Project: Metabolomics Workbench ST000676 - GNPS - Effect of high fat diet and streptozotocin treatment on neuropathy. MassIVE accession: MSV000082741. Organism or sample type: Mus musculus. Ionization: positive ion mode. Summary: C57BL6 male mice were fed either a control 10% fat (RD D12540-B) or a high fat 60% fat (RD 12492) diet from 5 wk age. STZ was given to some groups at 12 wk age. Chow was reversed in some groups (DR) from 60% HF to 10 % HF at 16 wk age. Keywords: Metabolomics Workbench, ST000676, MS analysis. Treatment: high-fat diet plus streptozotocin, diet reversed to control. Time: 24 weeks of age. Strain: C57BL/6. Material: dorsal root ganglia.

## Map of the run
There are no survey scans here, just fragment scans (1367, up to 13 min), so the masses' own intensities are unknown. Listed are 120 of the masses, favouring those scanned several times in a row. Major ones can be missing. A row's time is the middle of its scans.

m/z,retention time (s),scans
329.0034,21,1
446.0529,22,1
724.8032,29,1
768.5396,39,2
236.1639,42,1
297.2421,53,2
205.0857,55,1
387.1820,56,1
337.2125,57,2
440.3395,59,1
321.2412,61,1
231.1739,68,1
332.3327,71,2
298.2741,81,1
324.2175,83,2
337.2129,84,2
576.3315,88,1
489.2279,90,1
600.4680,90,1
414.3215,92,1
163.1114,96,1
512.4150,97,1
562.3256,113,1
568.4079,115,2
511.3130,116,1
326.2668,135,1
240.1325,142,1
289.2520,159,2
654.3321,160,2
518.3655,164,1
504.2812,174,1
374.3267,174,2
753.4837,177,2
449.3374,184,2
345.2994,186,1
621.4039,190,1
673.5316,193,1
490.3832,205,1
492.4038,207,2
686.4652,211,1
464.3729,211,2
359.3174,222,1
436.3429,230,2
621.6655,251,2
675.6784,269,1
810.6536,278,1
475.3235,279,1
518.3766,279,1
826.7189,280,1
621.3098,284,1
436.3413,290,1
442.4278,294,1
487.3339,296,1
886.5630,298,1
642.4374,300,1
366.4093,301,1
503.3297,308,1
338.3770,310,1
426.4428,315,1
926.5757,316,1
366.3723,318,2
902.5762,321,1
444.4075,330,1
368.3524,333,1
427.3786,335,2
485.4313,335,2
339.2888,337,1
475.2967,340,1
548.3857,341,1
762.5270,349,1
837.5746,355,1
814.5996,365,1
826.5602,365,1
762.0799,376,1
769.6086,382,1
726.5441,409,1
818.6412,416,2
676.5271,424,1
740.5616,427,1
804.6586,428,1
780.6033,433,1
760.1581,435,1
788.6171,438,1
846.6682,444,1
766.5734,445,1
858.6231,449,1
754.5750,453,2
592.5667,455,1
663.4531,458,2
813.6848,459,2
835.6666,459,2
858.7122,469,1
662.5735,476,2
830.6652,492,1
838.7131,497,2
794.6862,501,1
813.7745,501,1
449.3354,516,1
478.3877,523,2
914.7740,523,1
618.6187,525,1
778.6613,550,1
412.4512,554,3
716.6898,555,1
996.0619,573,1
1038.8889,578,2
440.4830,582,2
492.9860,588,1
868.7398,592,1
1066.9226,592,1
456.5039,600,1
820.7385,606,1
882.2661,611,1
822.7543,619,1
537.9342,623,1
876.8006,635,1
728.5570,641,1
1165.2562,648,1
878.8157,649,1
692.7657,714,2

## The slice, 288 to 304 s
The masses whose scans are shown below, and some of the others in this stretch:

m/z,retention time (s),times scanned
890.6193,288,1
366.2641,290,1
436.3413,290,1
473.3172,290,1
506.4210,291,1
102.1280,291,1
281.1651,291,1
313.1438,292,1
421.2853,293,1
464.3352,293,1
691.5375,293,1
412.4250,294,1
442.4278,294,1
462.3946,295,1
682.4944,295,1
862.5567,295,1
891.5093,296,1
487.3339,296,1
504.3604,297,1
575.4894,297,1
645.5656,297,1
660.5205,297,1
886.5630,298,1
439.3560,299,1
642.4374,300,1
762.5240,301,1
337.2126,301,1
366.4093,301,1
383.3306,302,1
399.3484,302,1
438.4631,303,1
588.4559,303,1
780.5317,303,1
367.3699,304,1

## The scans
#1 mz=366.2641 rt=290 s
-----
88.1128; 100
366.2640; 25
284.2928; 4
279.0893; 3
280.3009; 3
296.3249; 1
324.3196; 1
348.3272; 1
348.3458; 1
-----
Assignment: Tentative composition C21H36NO4+.
Annotated peaks:
- 88.1128 C5H14N+
- 366.2640 precursor

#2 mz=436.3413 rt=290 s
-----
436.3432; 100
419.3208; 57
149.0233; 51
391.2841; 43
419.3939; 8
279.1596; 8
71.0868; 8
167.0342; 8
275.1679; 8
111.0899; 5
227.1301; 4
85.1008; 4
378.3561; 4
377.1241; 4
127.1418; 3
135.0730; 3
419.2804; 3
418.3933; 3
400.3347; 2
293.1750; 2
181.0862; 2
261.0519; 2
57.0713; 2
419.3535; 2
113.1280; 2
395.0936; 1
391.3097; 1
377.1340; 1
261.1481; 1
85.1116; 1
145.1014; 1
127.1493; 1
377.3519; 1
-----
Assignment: C26H46NO4+; most likely C26H42O4 as [M+NH4]+. No structure assigned. A better scan would help confirm this.
Annotated peaks:
- 85.1008 C6H13+
- 149.0233 C8H5O3+
- 167.0342 C8H7O4+
- 279.1596 C16H23O4+
- 293.1750 C17H25O4+
- 391.2841 C24H39O4+
- 436.3432 precursor

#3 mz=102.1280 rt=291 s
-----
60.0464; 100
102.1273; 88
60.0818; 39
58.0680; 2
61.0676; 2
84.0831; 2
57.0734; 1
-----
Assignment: C6H16N+; most likely C6H15N as [M+H]+. No structure assigned.

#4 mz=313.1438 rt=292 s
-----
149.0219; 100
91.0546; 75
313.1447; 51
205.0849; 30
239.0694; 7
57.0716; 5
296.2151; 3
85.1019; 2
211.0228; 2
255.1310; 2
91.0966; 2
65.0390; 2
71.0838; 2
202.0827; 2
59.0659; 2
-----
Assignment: Likely Benzyl butyl phthalate, CCCCOC(=O)c1ccccc1C(=O)OCc1ccccc1 or a close isomer (C19H20O4, [M+H]+).
Annotated peaks:
- 91.0546 C7H7+
- 149.0219 C8H5O3+
- 205.0849 C12H13O3+
- 239.0694 C15H11O3+
- 313.1447 precursor

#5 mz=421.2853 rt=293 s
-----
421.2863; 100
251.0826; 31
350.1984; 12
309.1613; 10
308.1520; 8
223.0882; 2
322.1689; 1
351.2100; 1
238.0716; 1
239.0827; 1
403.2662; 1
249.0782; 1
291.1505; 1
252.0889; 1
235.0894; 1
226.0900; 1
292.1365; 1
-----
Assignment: C27H37N2O2+; most likely C27H36N2O2 as [M+H]+. No structure assigned.
Annotated peaks:
- 251.0826 C15H11N2O2+
- 309.1613 C19H21N2O2+
- 421.2863 precursor
Candidates for C27H36N2O2 [M+H]+, with the chance of each:
- CCCCCCCCNc1ccc(NCCCCC)c2c1C(=O)c1ccccc1C2=O (in silico), p=0.14
- 1-(2-ethylhexylamino)-4-(pentylamino)anthracene-9,10-dione, CCCCCNc1ccc(NCC(CC)CCCC)c2c1C(=O)c1ccccc1C2=O, p=0.06
- CCCCC(CC)CNc1ccc(NCCC(C)C)c2c1C(=O)c1ccccc1C2=O, p=0.04
- not listed, p=0.76

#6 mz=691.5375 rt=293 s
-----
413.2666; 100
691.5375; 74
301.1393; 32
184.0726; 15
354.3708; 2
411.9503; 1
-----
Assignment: Candidate ion formulas, none certain: C37H76N2O7P+ 0.20.

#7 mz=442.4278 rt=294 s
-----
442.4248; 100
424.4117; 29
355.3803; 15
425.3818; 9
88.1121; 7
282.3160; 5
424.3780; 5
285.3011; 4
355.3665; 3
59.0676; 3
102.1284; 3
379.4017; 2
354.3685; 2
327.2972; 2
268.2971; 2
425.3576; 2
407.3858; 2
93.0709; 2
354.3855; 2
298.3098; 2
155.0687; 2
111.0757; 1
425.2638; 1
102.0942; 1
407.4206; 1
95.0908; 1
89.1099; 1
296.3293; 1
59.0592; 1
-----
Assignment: Ion formula C27H56NO3+; adduct and structure open. A better scan would help confirm this.
Annotated peaks:
- 88.1121 C5H14N+
- 93.0709 C7H9+
- 102.1284 C6H16N+
- 282.3160 C19H40N+
- 298.3098 C19H40NO+
- 407.3858 C27H51O2+
- 424.4117 C27H54NO2+
- 442.4248 precursor

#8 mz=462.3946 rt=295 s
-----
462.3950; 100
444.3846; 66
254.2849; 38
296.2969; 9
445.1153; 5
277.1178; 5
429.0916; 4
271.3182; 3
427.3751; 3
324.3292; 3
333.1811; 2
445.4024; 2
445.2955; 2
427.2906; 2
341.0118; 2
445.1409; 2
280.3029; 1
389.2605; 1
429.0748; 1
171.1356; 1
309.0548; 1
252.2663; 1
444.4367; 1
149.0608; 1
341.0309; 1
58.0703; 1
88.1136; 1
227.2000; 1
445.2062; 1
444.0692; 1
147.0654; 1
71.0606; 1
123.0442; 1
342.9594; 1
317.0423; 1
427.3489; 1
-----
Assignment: Tentative composition C29H52NO3+. This ion alone may not settle the call.
Annotated peaks:
- 254.2849 C17H36N+
- 444.3846 C29H50NO2+
- 462.3950 precursor

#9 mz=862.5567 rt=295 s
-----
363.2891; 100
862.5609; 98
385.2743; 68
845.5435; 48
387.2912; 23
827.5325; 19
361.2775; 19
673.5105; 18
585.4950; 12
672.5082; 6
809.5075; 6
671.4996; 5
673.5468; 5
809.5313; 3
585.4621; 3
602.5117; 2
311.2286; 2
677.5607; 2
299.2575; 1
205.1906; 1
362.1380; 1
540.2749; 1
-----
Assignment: Ion formula C48H81NO10P+; adduct and structure open. Class: Glycerophospholipids.
Annotated peaks:
- 363.2891 C23H39O3+
- 385.2743 C25H37O3+
- 809.5075 C48H74O8P+
- 862.5609 precursor

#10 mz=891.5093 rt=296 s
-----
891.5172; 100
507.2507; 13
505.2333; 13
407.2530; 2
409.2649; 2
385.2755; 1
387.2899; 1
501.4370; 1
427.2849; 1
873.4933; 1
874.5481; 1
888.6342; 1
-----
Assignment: Tentative composition C50H77NaO10P+.
Annotated peaks:
- 385.2755 C25H37O3+
- 387.2899 C25H39O3+
- 891.5172 precursor

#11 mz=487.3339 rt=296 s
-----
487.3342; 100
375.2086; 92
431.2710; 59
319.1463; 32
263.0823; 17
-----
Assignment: C30H48O3P+; most likely C30H47O3P as [M+H]+. No structure assigned. Class: Benzene and substituted derivatives.
Annotated peaks:
- 263.0823 C14H16O3P+
- 319.1463 C18H24O3P+
- 375.2086 C22H32O3P+
- 431.2710 C26H40O3P+
- 487.3342 precursor
Candidates for C30H47O3P [M+H]+, with the chance of each:
- CCP(=O)(Oc1ccc(C(C)(C)C)cc1C(C)(C)C)Oc1ccc(C(C)(C)C)cc1C(C)(C)C (in silico), p=0.08
- bis(2,4-ditert-butyl-6-methylphenyl) hydrogen phosphite, Cc1cc(C(C)(C)C)cc(C(C)(C)C)c1OP(O)Oc1c(C)cc(C(C)(C)C)cc1C(C)(C)C, p=0.06
- bis(2,4-ditert-butylphenyl) ethyl phosphite, CCOP(Oc1ccc(C(C)(C)C)cc1C(C)(C)C)Oc1ccc(C(C)(C)C)cc1C(C)(C)C, p=0.04
- bis(2,6-ditert-butyl-4-methylphenyl) hydrogen phosphite, Cc1cc(C(C)(C)C)c(OP(O)Oc2c(C(C)(C)C)cc(C)cc2C(C)(C)C)c(C(C)(C)C)c1, p=0.04
- not listed, p=0.78

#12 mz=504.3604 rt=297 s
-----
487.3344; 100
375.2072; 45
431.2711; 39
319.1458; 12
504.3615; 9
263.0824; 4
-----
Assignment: Appears at about the same time as scan 11, and together they fit one molecule, C30H47O3P, as [M+H]+ there and [M+NH4]+ here. So this ion is probably C30H51NO3P+.
Annotated peaks:
- 263.0824 C14H16O3P+
- 319.1458 C18H24O3P+
- 375.2072 C22H32O3P+
- 431.2711 C26H40O3P+
- 487.3344 C30H48O3P+
- 504.3615 precursor

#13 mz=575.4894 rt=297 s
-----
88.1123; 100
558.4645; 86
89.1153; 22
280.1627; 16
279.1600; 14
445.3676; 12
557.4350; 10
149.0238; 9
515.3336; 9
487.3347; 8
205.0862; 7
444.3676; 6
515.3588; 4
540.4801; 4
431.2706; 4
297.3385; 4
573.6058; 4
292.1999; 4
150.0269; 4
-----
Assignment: Losses from the precursor: NH3 to 558.4645. Candidate ion formulas, none certain: C34H63N4O3+ 0.61. Assuming C34H63N4O3+: peaks explained: 558.4645 C34H60N3O3+, 445.3676 C29H49O3+, 280.1627 C14H22N3O3+, 205.0862 C12H13O3+, 149.0238 C8H5O3+, 88.1123 C5H14N+.

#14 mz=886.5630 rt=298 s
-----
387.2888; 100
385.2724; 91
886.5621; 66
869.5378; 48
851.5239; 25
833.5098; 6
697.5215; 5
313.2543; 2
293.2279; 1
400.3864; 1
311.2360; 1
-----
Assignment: C50H81NO10P+; most likely C50H77O10P as [M+NH4]+. No structure assigned.
Annotated peaks:
- 387.2888 C25H39O3+
- 833.5098 C50H74O8P+
- 851.5239 C50H76O9P+
- 869.5378 C50H78O10P+
- 886.5621 precursor

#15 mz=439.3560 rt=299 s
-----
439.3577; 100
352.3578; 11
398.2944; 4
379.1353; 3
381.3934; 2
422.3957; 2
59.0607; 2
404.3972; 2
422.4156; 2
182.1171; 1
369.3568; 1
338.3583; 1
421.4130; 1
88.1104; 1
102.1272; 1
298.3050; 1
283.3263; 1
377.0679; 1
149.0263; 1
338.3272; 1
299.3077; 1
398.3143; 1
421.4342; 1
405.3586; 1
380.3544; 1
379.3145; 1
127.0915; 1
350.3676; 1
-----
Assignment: Ion formula C28H48NaO2+; adduct and structure open. This ion alone may not settle the call.

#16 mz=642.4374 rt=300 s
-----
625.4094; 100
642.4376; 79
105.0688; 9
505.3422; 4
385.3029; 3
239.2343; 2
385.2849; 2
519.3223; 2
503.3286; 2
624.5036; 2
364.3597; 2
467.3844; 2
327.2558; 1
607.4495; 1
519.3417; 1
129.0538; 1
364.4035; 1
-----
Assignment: Tentative composition C38H60NO7+.
Annotated peaks:
- 105.0688 C8H9+
- 625.4094 C38H57O7+
- 642.4376 precursor
Candidates for C38H56O7 [M+NH4]+, with the chance of each:
- CCCCCCCCCCCCCCCC(=O)OCC(O)C1OC(c2ccc(C)cc2)OC2COC(c3ccc(C)cc3)OC21 (in silico), p=0.10
- not listed, p=0.90

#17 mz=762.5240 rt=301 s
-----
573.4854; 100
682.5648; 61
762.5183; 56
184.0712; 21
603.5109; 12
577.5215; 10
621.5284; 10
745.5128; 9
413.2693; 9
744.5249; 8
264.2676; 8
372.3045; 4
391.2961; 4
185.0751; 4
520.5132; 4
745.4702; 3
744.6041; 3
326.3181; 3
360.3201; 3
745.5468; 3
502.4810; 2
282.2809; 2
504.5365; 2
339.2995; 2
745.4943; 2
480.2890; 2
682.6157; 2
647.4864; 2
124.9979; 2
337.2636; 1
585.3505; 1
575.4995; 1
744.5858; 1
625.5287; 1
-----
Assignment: The ion is best explained as C40H77NO10P+.
Annotated peaks:
- 264.2676 C18H34N+
- 413.2693 C26H37O4+
- 573.4854 C37H65O4+
- 577.5215 C37H69O4+
- 603.5109 C35H72O5P+
- 682.5648 C40H76NO7+
- 762.5183 precursor

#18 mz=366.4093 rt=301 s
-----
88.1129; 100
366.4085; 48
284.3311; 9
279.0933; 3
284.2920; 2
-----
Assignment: Tentative composition C25H52N+.
Annotated peaks:
- 88.1129 C5H14N+
- 284.3311 C19H42N+
- 366.4085 precursor

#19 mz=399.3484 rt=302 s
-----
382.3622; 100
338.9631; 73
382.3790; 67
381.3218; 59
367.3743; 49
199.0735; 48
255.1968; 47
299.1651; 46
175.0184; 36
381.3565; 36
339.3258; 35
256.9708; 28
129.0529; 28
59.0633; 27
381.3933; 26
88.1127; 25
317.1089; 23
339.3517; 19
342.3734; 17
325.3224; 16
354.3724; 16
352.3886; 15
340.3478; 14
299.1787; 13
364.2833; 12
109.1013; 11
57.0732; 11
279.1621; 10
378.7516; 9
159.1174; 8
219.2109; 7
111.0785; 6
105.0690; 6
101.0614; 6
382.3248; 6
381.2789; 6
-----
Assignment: Tentative composition C24H47O4+. A better scan would help confirm this.

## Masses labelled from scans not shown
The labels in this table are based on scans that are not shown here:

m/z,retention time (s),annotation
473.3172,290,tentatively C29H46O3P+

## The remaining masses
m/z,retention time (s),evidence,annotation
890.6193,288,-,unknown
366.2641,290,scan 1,tentatively C21H36NO4+
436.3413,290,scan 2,probably C26H42O4 [M+NH4]+
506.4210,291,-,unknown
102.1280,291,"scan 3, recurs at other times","probably C6H15N [M+H]+ (perhaps background, or a peak's tail)"
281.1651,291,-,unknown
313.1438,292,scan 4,"likely Benzyl butyl phthalate or an isomer, C19H20O4 [M+H]+, usually a lab contaminant"
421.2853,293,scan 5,probably C27H36N2O2 [M+H]+
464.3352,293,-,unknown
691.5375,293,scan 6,unknown
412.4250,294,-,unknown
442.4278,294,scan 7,probably C27H56NO3+
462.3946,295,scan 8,tentatively C29H52NO3+
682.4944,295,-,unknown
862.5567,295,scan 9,C48H81NO10P+
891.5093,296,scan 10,tentatively C50H77NaO10P+
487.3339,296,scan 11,probably C30H47O3P [M+H]+
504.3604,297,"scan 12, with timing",probably [M+NH4]+ of the molecule that gives 487.3339 (C30H47O3P)
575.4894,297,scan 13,unknown
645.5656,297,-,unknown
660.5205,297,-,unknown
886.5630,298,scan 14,probably C50H77O10P [M+NH4]+
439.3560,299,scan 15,probably C28H48NaO2+
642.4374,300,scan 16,tentatively C38H60NO7+
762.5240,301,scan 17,C40H77NO10P+
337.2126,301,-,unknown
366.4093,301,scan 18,tentatively C25H52N+
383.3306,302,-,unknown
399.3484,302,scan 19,tentatively C24H47O4+
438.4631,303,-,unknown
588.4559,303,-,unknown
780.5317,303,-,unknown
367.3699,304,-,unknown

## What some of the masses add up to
- At 296 s, 2 masses probably come from one molecule, C30H47O3P: 487.3339 [M+H]+ and 504.3604 [M+NH4]+.